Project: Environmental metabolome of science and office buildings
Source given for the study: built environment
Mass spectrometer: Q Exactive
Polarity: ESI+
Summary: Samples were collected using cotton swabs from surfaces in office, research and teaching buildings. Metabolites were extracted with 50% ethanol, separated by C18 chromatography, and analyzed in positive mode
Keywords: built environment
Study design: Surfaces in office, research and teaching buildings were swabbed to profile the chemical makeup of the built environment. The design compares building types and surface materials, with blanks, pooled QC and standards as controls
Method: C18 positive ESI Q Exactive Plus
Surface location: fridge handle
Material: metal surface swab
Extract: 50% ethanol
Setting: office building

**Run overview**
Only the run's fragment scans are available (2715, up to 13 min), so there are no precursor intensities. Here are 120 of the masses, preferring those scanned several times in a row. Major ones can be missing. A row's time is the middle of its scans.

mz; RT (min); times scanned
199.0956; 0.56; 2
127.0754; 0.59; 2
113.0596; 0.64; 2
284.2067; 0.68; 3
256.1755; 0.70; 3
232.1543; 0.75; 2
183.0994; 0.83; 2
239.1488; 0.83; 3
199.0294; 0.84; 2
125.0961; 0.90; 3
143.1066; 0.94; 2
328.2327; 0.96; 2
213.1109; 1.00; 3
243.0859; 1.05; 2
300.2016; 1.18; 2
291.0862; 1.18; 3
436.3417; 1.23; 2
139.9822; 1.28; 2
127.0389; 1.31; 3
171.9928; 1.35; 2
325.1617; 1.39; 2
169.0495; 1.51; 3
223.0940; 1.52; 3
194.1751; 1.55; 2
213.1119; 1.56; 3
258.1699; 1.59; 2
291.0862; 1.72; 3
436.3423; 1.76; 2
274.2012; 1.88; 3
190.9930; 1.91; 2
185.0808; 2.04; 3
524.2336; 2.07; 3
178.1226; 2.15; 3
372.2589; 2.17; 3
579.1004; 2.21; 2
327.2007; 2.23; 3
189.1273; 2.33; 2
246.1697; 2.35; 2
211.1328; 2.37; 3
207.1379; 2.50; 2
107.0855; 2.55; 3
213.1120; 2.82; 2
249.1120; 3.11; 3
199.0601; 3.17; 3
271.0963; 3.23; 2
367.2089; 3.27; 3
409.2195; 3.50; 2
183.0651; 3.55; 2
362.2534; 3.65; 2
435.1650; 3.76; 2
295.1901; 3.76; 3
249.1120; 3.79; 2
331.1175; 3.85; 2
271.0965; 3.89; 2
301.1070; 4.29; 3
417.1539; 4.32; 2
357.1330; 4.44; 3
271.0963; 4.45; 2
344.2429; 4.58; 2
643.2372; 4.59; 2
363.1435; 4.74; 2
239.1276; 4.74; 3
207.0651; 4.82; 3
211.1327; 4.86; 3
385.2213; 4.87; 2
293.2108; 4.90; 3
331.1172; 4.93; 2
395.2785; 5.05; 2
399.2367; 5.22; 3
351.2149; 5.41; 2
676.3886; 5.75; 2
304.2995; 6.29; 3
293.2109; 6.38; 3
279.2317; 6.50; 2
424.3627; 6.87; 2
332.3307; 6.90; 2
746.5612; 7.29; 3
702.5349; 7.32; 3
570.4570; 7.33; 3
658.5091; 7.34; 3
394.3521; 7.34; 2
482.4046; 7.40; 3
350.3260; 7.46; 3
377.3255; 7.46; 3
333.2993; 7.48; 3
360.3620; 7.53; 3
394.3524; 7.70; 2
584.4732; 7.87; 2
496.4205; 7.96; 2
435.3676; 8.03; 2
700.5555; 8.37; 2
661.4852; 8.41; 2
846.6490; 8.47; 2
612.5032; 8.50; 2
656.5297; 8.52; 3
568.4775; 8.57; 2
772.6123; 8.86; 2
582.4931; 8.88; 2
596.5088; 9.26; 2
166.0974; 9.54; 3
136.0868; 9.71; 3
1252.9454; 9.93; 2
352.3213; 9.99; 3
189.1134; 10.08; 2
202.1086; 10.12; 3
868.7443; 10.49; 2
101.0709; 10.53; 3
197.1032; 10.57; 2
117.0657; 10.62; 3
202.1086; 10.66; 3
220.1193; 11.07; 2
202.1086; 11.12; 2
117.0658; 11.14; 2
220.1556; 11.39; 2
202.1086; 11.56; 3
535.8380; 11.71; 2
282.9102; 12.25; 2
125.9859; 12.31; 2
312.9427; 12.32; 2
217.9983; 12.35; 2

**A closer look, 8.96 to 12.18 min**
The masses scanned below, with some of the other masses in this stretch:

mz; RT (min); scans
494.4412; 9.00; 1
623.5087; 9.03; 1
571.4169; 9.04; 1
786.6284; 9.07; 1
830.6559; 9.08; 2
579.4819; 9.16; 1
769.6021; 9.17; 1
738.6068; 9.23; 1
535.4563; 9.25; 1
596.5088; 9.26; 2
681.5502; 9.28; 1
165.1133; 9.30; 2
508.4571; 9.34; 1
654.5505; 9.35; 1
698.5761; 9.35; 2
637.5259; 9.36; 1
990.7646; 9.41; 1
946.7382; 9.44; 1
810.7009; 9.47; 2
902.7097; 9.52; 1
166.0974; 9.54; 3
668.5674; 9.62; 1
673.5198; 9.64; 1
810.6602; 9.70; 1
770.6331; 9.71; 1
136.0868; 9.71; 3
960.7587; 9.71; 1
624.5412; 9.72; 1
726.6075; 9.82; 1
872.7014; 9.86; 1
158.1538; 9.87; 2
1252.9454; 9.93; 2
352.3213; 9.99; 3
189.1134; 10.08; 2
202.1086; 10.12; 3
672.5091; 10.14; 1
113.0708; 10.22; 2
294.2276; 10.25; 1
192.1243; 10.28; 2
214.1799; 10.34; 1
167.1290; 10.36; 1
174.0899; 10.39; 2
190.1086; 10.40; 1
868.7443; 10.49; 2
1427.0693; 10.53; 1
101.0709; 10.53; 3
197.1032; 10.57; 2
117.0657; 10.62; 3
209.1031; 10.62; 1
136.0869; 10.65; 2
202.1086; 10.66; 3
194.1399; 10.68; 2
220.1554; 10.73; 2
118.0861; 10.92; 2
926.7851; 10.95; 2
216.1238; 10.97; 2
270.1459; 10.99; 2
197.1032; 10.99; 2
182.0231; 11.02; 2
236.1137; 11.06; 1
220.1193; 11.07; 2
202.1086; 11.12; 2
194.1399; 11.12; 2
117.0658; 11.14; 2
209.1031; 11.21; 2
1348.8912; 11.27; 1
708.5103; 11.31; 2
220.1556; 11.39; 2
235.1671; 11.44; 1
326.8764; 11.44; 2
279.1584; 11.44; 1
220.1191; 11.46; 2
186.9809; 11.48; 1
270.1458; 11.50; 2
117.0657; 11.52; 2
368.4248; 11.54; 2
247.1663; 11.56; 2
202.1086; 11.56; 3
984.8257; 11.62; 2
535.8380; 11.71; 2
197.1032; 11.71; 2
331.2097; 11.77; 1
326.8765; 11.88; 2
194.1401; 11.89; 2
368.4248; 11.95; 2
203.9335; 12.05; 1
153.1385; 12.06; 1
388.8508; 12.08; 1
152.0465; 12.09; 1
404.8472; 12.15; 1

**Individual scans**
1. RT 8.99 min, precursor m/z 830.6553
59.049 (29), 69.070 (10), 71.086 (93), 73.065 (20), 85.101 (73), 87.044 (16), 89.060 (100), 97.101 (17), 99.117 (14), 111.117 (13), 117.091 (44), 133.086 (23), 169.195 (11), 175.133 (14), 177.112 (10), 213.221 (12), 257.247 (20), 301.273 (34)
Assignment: Ion formula probably C43H92NO13+. Confidence 0.61.

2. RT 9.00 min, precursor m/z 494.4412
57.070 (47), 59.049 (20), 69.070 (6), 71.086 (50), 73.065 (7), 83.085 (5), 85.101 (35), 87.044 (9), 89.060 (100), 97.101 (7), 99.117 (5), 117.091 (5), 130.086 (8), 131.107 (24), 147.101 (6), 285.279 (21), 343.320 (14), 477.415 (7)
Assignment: [M+NH4]+ of C27H56O6; a weak lead is CCCCCCCCCCCCCCCCCOCCOCCOCCOCCOCCO or something close to it. Confidence 0.52. Likely class: Organooxygen compounds.
Ranked candidates for C27H56O6 [M+NH4]+: CCCCCCCCCCCCCCCCCOCCOCCOCCOCCOCCO (8%); CCCCCCCCCCCCCCOCC(C)OCC(C)OCC(C)OCCOCCO (3%); none of these (89%)

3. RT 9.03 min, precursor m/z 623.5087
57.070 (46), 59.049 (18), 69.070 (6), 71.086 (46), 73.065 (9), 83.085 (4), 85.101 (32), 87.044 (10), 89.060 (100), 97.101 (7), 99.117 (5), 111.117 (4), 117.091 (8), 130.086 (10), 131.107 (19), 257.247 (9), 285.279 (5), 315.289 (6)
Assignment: Ion C34H71O9+, likely [M+H]+ of C34H70O9; structure open. Confidence 0.93. Likely class: Organooxygen compounds.

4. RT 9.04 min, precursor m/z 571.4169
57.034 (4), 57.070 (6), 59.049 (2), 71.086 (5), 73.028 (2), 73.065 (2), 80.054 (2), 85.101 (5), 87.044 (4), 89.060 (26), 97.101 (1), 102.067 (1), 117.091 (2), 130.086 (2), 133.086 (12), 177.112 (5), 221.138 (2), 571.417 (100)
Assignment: Ion C30H60NaO8+, likely [M+Na]+ of C30H60O8; structure open. Confidence 0.94.
Ranked candidates for C30H60O8 [M+Na]+: CCCCCCCCCCCCCCCCCC(=O)OCCOCCOCCOCCOCCOCCO (18%); none of these (82%)

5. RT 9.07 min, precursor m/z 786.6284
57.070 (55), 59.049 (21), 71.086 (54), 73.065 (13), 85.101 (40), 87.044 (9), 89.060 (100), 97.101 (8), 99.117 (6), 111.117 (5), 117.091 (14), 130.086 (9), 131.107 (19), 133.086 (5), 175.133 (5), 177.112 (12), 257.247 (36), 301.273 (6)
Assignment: Ion C41H88NO12+, likely [M+NH4]+ of C41H84O12; structure open. Confidence 0.92. Likely class: Organooxygen compounds.
Ranked candidates for C41H84O12 [M+NH4]+: CCCCCCCCCCCCOCC(C)OCC(C)OCC(C)OCC(C)OCC(C)OCC(C)OCC(C)OCCOCCOCCOCCO (in silico) (9%); CCCCCCCCCCCCCCOCC(C)OCC(C)OCC(C)OCC(C)OCC(C)OCCOCCOCCOCCOCCOCCO (7%); CCCCCCCCCCCCCOCC(C)OCC(C)OCC(C)OCC(C)OCC(C)OCC(C)OCCOCCOCCOCCOCCO (7%); none of these (77%)

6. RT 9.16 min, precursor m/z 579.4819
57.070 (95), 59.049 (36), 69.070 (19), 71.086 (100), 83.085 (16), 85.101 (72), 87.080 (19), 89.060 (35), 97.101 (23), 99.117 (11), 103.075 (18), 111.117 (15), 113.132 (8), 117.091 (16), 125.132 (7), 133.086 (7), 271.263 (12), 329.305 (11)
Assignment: Fragment formulas: 85.101 C6H13+, 71.086 C5H11+, 57.070 C4H9+. Ion formula probably C32H67O8+. Confidence 0.59.
Ranked candidates for C32H66O8 [M+H]+: CCCCCCCCCCCCCCCCCCOCCOCCOCCOCCOCCOCCOCCO (9%); CCCCCCCCCCCCCCOCC(C)OCC(C)OCC(C)OCC(C)OCCOCCOCCO (6%); none of these (85%)

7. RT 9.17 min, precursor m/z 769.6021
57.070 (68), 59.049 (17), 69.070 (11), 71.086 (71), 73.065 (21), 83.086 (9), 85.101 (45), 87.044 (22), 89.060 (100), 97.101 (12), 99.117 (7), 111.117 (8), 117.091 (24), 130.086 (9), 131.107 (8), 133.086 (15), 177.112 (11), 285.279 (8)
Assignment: Fragments: 117.091 C6H13O2+, 87.044 C4H7O2+, 85.101 C6H13+, 73.065 C4H9O+, 71.086 C5H11+, 57.070 C4H9+. Ion formula probably C41H85O12+. Confidence 0.61.

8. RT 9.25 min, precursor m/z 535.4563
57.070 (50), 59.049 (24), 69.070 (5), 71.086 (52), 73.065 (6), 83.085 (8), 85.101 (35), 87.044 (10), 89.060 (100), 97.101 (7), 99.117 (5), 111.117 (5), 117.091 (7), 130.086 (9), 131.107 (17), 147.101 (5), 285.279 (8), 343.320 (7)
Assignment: Assigned ions: 85.101 C6H13+, 71.086 C5H11+, 59.049 C3H7O+, 57.070 C4H9+. Ion C30H63O7+, likely [M+H]+ of C30H62O7; structure open. Confidence 0.95. Likely class: Organooxygen compounds.
Ranked candidates for C30H62O7 [M+H]+: CCCCCCCCCCCCCCCCCCOCCOCCOCCOCCOCCOCCO (50%); none of these (50%)

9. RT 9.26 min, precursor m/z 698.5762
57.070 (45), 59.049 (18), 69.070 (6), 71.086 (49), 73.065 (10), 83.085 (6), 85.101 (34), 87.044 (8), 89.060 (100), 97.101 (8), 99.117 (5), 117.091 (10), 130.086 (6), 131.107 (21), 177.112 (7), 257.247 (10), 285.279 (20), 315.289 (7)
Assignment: [M+NH4]+ of C37H76O10; a weak lead is CCCCCCCCCCCCCCOCC(C)OCC(C)OCC(C)OCC(C)OCC(C)OCCOCCOCCOCCO or something close to it. Confidence 0.52. Likely class: Organooxygen compounds.

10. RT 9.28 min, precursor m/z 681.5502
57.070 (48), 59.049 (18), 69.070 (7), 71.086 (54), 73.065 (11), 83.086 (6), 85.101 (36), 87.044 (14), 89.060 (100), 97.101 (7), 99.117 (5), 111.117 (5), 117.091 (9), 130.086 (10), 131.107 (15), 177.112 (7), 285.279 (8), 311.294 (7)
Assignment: Appears at about the same time as scan 9, and the two masses fit one molecule, C37H76O10, as [M+NH4]+ there and [M+H]+ here. The ion is then C37H77O10+.

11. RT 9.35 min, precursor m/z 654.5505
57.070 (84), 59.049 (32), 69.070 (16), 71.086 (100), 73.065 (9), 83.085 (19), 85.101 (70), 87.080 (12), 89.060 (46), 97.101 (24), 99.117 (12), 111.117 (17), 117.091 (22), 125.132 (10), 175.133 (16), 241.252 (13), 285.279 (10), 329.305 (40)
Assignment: Assigned ions: 329.305 C20H41O3+, 97.101 C7H13+, 85.101 C6H13+, 71.086 C5H11+, 59.049 C3H7O+, 57.070 C4H9+. [M+NH4]+ of C35H72O9; a weak lead is CCCCCCCCCCCCCCOCC(C)OCC(C)OCC(C)OCC(C)OCC(C)OCCOCCOCCO or something close to it. Confidence 0.51.
Ranked candidates for C35H72O9 [M+NH4]+: CCCCCCCCCCCCCCOCC(C)OCC(C)OCC(C)OCC(C)OCC(C)OCCOCCOCCO (33%); CCCCCCCCCCCCCCCOCC(C)OCC(C)OCC(C)OCC(C)OCCOCCOCCOCCO (10%); CCCCCCCCCCCCCOCC(C)OCC(C)OCC(C)OCC(C)OCC(C)OCC(C)OCCOCCO (7%); none of these (50%)

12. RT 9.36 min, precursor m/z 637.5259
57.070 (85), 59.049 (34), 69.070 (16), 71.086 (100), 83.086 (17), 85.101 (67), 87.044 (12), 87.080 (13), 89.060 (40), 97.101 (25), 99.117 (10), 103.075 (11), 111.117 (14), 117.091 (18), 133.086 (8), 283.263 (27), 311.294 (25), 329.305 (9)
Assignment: Elutes with scan 11, and the two masses fit one molecule, C35H72O9, as [M+NH4]+ there and [M+H]+ here. So this ion is probably C35H73O9+.

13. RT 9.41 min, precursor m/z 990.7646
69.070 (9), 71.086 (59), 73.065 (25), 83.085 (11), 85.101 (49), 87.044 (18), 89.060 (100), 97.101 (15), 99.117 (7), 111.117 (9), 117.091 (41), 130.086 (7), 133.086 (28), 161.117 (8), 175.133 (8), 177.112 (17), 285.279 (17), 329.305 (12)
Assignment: Low-mass fragments fit 133.086 C6H13O3+, 117.091 C6H13O2+, 89.060 C4H9O2+, 85.101 C6H13+, 71.086 C5H11+. Commonly read as 133.086 (polyethylene glycol unit), 89.060 (polyethylene glycol unit), though other structures fit.

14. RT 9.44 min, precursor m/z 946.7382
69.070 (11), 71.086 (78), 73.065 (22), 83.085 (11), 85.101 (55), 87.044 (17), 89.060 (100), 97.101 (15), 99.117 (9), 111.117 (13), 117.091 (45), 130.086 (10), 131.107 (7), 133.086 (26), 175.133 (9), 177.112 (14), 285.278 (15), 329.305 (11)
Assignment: Low-mass fragments fit 133.086 C6H13O3+, 117.091 C6H13O2+, 89.060 C4H9O2+, 85.101 C6H13+, 71.086 C5H11+. Commonly read as 133.086 (polyethylene glycol unit), 89.060 (polyethylene glycol unit), though other structures fit.

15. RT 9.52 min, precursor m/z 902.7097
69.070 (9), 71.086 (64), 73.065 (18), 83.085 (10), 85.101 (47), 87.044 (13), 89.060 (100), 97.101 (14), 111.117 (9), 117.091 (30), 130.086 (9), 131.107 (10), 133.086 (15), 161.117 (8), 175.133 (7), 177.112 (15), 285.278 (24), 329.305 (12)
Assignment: Low-mass fragments fit 117.091 C6H13O2+, 89.060 C4H9O2+, 85.101 C6H13+, 73.065 C4H9O+, 71.086 C5H11+. Commonly read as 89.060 (polyethylene glycol unit), though other structures fit.

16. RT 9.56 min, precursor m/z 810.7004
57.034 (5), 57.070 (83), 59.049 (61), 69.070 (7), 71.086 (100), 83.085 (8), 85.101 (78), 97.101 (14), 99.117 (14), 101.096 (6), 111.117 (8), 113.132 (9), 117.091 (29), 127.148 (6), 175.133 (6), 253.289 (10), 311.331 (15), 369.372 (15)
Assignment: Ion C45H96NO10+, likely [M+NH4]+ of C45H92O10; structure open. Confidence 0.80.
Ranked candidates for C45H92O10 [M+NH4]+: CCCCCCCCCCCCCCCCCCOCC(C)OCC(C)OCC(C)OCC(C)OCC(C)OCC(C)OCC(C)OCC(C)OCC(C)O (in silico) (13%); CCCCCCCCCCCCCCCCCCOC(C)COC(C)COC(C)COC(C)COC(C)COC(C)COC(C)COC(C)COC(C)CO (7%); none of these (80%)

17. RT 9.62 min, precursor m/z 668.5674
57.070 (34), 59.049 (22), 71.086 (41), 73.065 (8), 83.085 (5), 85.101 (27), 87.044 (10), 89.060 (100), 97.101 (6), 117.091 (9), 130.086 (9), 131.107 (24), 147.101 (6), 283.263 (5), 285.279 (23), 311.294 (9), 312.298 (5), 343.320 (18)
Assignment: Ion C36H78NO9+, likely [M+NH4]+ of C36H74O9; structure open. Confidence 0.89. Likely class: Organooxygen compounds.
Ranked candidates for C36H74O9 [M+NH4]+: CCCCCCCCCCCCCCOCC(C)OCC(C)OCC(C)OCC(C)OCC(C)OCC(C)OCCOCCO (17%); CCCCCCCCCCCCCCCOCC(C)OCC(C)OCC(C)OCC(C)OCC(C)OCCOCCOCCO (8%); CCCCCCCCCCCCCCCCOCC(C)OCC(C)OCC(C)OCC(C)OCCOCCOCCOCCO (in silico) (3%); none of these (72%)

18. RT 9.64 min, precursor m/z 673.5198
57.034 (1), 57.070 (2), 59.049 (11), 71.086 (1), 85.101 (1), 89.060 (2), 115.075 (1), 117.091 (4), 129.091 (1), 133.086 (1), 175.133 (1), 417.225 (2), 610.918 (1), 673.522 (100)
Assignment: Ion C36H74NaO9+, likely [M+Na]+ of C36H74O9; structure open. This ion alone may not settle the call. Confidence 0.73.

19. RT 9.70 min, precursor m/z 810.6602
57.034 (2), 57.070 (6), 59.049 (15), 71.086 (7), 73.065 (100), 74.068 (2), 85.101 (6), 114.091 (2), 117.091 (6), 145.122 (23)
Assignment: Low-mass fragments fit 145.122 C8H17O2+, 73.065 C4H9O+, 71.086 C5H11+, 59.049 C3H7O+, 57.070 C4H9+.

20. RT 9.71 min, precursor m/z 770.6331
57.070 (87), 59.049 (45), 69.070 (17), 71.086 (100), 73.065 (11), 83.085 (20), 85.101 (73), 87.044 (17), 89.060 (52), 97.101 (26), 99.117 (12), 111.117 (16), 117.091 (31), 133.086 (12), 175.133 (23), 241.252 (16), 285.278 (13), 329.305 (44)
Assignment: Assigned ions: 85.101 C6H13+, 71.086 C5H11+, 59.049 C3H7O+, 57.070 C4H9+. Ion C41H88NO11+, likely [M+NH4]+ of C41H84O11; structure open. Confidence 0.74.
Ranked candidates for C41H84O11 [M+NH4]+: CCCCCCCCCCCCCCCOCC(C)OCC(C)OCC(C)OCC(C)OCC(C)OCC(C)OCCOCCOCCOCCO (8%); CCCCCCCCCCCCCCOCC(C)OCC(C)OCC(C)OCC(C)OCC(C)OCC(C)OCC(C)OCCOCCOCCO (in silico) (3%); none of these (89%)

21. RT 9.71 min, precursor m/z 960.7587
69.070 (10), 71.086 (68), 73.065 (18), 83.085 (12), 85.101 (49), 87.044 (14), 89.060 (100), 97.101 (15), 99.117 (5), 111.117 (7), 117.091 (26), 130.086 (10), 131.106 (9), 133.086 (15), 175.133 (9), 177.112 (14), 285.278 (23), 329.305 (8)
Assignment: Assigned ions: 117.091 C6H13O2+, 89.060 C4H9O2+, 85.101 C6H13+, 71.086 C5H11+. Ion C50H106NO15+, likely [M+NH4]+ of C50H102O15; structure open. Confidence 0.84.
Ranked candidates for C50H102O15 [M+NH4]+: CCCCCCCCCCCCCCCCCCCCCCOCCOCCOCCOCCOCCOCCOCCOCCOCCOCCOCCOCCOCCOCCO (in silico) (15%); none of these (85%)

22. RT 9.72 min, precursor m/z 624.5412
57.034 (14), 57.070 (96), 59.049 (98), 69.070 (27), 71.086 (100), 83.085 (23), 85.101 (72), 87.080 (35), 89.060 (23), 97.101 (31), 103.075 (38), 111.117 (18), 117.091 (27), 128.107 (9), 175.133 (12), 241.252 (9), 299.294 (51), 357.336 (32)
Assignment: Peaks explained: 71.086 C5H11+, 59.049 C3H7O+, 57.070 C4H9+. Ion formula probably C34H74NO8+. Confidence 0.70.
Ranked candidates for C34H70O8 [M+NH4]+: CCCCCCCCCCCCCCCOCC(C)OCC(C)OCC(C)OCC(C)OCC(C)OCCOCCO (6%); CCCCCCCCCCCCCOCC(C)OCC(C)OCC(C)OCC(C)OCC(C)OCC(C)OCC(C)O (in silico) (6%); CCCCCCCCCCCCCCCCOCC(C)OCC(C)OCC(C)OCC(C)OCCOCCOCCO (in silico) (5%); none of these (83%)

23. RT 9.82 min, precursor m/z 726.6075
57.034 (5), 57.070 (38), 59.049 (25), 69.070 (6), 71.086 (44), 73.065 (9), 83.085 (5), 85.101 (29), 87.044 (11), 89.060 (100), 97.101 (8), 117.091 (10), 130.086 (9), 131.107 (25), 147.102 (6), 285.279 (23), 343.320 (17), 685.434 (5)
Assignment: Peaks explained: 85.101 C6H13+, 71.086 C5H11+, 57.070 C4H9+. Ion C39H84NO10+, likely [M+NH4]+ of C39H80O10; structure open. Confidence 0.87.
Ranked candidates for C39H80O10 [M+NH4]+: CCCCCCCCCCCCOCC(C)OCC(C)OCC(C)OCC(C)OCC(C)OCC(C)OCC(C)OCC(C)OCC(C)O (in silico) (13%); CCCCCCCCCCCCOC(C)COC(C)COC(C)COC(C)COC(C)COC(C)COC(C)COC(C)COC(C)CO (10%); none of these (77%)

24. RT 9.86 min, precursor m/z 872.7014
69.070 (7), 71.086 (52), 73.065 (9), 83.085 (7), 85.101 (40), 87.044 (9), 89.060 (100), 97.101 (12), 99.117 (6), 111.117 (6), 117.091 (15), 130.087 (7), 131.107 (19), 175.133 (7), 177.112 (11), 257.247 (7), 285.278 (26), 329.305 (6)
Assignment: Assigned ions: 285.278 C18H37O2+, 85.101 C6H13+, 71.086 C5H11+. Ion C46H98NO13+, likely [M+NH4]+ of C46H94O13; structure open. Confidence 0.74. Likely class: Organooxygen compounds.
Ranked candidates for C46H94O13 [M+NH4]+: CCCCCCCCCCCCCCCCOCCOCCOCCOCCOCCOCCOCCOCCOCCOCCOCCOCCOCCCCCC (8%); CCCCCCCCCCCCCCCCOCC(C)OCC(C)OCC(C)OCC(C)OCC(C)OCC(C)OCCOCCOCCOCCOCCOCCO (in silico) (4%); none of these (88%)

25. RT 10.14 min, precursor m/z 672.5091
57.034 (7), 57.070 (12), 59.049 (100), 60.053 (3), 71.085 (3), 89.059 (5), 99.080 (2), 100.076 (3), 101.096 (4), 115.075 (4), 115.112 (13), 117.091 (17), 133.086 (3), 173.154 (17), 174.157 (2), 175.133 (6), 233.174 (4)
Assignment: Low-mass fragments fit 173.154 C10H21O2+, 117.091 C6H13O2+, 115.112 C7H15O+, 59.049 C3H7O+, 57.070 C4H9+.

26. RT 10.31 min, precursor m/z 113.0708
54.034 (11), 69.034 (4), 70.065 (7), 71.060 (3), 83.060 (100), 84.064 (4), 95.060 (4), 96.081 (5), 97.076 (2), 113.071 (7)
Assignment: Ion formula C5H9N2O+; adduct and structure open. Confidence 1.00.

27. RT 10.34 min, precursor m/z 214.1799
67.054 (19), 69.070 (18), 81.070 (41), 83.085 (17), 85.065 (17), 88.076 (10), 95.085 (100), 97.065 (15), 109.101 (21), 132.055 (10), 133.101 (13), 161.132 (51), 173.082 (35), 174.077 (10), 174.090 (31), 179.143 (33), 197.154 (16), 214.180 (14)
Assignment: Fragments: 161.132 C12H17+, 95.085 C7H11+, 81.070 C6H9+. Ion formula C12H24NO2+; adduct and structure open. Confidence 0.99.

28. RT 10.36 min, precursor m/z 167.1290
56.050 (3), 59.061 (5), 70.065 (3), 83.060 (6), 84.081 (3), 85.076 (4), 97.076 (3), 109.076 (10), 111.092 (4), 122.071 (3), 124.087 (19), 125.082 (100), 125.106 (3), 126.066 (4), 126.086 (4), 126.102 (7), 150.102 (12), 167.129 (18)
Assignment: Ion formula C8H15N4+; adduct and structure open. Confidence 1.00.

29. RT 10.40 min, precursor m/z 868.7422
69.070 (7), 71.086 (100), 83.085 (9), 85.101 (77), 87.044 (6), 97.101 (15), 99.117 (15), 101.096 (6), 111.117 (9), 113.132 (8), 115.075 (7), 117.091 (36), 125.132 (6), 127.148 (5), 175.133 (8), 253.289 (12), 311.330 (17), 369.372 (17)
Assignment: Low-mass fragments fit 117.091 C6H13O2+, 99.117 C7H15+, 97.101 C7H13+, 85.101 C6H13+, 71.086 C5H11+.

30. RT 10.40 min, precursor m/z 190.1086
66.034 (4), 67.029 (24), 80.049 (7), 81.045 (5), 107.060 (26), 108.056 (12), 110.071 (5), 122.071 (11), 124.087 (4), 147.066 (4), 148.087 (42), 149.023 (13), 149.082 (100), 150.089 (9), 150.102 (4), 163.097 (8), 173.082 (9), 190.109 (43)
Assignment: Ion formula C9H12N5+; adduct and structure open. Confidence 0.99.

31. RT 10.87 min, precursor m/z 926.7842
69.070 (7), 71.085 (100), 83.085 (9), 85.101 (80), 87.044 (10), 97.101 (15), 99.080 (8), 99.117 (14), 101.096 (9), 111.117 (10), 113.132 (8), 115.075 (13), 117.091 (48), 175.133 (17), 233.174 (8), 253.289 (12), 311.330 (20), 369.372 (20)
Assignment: Low-mass fragments fit 117.091 C6H13O2+, 99.117 C7H15+, 97.101 C7H13+, 85.101 C6H13+, 71.085 C5H11+.

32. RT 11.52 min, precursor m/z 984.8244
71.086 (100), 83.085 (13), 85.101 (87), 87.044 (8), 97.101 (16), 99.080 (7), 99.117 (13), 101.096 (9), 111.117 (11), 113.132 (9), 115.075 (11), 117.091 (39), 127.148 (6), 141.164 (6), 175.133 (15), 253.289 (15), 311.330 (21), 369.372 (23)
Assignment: Ion C54H114NO13+, likely [M+NH4]+ of C54H110O13; structure open. Confidence 0.80.
Ranked candidates for C54H110O13 [M+NH4]+: CCCCCCCCCCCCCCCCCCOCC(C)OCC(C)OCC(C)OCC(C)OCC(C)OCC(C)OCC(C)OCC(C)OCC(C)OCC(C)OCC(C)OCC(C)O (in silico) (16%); none of these (84%)

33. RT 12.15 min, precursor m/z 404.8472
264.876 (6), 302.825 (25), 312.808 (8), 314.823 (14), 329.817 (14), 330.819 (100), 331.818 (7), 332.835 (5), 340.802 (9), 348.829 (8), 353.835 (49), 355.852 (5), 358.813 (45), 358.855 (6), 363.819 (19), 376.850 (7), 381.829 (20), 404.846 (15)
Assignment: Likely inorganic or metal-containing ion. Confidence 0.80.

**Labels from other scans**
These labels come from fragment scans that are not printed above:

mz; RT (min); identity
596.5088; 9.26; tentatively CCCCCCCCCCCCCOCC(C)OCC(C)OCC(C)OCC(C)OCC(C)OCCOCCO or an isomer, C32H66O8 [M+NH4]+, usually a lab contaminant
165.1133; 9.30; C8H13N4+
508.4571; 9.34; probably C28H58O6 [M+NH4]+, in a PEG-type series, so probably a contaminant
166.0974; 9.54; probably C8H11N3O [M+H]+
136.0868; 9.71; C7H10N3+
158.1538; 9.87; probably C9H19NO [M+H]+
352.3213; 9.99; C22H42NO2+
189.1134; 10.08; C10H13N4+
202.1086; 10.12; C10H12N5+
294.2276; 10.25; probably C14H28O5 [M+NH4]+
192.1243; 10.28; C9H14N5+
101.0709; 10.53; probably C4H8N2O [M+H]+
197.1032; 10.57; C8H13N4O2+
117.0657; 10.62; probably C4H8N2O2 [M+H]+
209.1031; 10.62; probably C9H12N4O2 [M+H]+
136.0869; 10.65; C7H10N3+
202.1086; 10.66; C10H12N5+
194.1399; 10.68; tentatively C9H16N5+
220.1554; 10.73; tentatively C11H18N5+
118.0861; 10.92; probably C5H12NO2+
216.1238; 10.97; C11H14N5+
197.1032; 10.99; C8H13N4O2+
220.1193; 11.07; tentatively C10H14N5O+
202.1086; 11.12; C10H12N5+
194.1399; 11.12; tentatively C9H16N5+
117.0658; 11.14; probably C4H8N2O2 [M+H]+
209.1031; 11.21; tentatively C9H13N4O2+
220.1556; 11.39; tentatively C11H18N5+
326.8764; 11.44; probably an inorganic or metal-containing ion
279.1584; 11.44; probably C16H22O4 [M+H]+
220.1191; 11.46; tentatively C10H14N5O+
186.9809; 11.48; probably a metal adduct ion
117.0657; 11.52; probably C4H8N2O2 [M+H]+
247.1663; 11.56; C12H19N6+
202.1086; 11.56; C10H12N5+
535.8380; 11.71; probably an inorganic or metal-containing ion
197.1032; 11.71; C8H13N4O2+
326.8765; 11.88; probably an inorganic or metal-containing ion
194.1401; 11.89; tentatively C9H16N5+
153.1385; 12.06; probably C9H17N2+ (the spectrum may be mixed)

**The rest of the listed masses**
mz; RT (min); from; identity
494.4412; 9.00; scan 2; tentatively CCCCCCCCCCCCCCCCCOCCOCCOCCOCCOCCO or an isomer, C27H56O6 [M+NH4]+, usually a lab contaminant
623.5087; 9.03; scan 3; probably C34H70O9 [M+H]+, in a PEG-type series, so probably a contaminant
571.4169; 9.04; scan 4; probably C30H60O8 [M+Na]+
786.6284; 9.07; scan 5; probably C41H84O12 [M+NH4]+, in a PEG-type series, so probably a contaminant
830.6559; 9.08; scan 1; tentatively C43H92NO13+, in a PEG-type series, so probably a contaminant
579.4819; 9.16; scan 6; tentatively C32H67O8+, in a PEG-type series, so probably a contaminant
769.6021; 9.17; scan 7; tentatively C41H85O12+
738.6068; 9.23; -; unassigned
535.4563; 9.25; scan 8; probably C30H62O7 [M+H]+, in a PEG-type series, so probably a contaminant
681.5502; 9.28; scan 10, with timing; probably [M+H]+ of the molecule that gives 698.5761 (C37H76O10), usually a lab contaminant
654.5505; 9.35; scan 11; tentatively CCCCCCCCCCCCCCOCC(C)OCC(C)OCC(C)OCC(C)OCC(C)OCCOCCOCCO or an isomer, C35H72O9 [M+NH4]+, usually a lab contaminant
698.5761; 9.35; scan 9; tentatively CCCCCCCCCCCCCCOCC(C)OCC(C)OCC(C)OCC(C)OCC(C)OCCOCCOCCOCCO or an isomer, C37H76O10 [M+NH4]+, usually a lab contaminant
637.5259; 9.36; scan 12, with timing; probably [M+H]+ of the molecule that gives 654.5505 (C35H72O9), usually a lab contaminant
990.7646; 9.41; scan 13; unassigned
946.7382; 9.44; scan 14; unassigned
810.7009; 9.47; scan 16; probably C45H92O10 [M+NH4]+
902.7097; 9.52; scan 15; unassigned
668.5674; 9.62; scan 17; probably C36H74O9 [M+NH4]+, in a PEG-type series, so probably a contaminant
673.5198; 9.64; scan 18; probably C36H74O9 [M+Na]+
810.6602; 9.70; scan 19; unassigned
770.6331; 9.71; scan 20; probably C41H84O11 [M+NH4]+
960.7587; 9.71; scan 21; probably C50H102O15 [M+NH4]+
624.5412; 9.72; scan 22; tentatively C34H74NO8+, in a PEG-type series, so probably a contaminant
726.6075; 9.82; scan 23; probably C39H80O10 [M+NH4]+
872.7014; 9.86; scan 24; probably C46H94O13 [M+NH4]+
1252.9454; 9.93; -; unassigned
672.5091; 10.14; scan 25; unassigned
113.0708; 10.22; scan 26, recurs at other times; C5H9N2O+ (perhaps background, or a peak's tail)
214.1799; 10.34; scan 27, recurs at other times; C12H24NO2+ (perhaps background, or a peak's tail)
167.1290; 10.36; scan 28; C8H15N4+
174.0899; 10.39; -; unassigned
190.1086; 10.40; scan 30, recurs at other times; C9H12N5+ (perhaps background, or a peak's tail)
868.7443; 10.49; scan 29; unassigned
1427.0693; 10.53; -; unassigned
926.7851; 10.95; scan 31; unassigned
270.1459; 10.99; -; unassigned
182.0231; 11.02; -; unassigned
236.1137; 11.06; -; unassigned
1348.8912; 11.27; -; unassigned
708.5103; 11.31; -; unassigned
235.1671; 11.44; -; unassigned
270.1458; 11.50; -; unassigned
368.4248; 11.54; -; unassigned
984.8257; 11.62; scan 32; probably C54H110O13 [M+NH4]+
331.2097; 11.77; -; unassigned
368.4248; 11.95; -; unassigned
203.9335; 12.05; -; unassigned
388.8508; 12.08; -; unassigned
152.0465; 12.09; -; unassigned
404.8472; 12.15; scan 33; probably an inorganic or metal-containing ion

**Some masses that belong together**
- At 9.35 min, 2 masses probably come from one molecule, tentatively CCCCCCCCCCCCCCOCC(C)OCC(C)OCC(C)OCC(C)OCC(C)OCCOCCOCCO or an isomer (C35H72O9), usually a lab contaminant: 654.5505 [M+NH4]+ and 637.5259 [M+H]+.
- At 9.35 min, 2 masses probably come from one molecule, tentatively CCCCCCCCCCCCCCOCC(C)OCC(C)OCC(C)OCC(C)OCC(C)OCCOCCOCCOCCO or an isomer (C37H76O10), usually a lab contaminant: 698.5761 [M+NH4]+ and 681.5502 [M+H]+.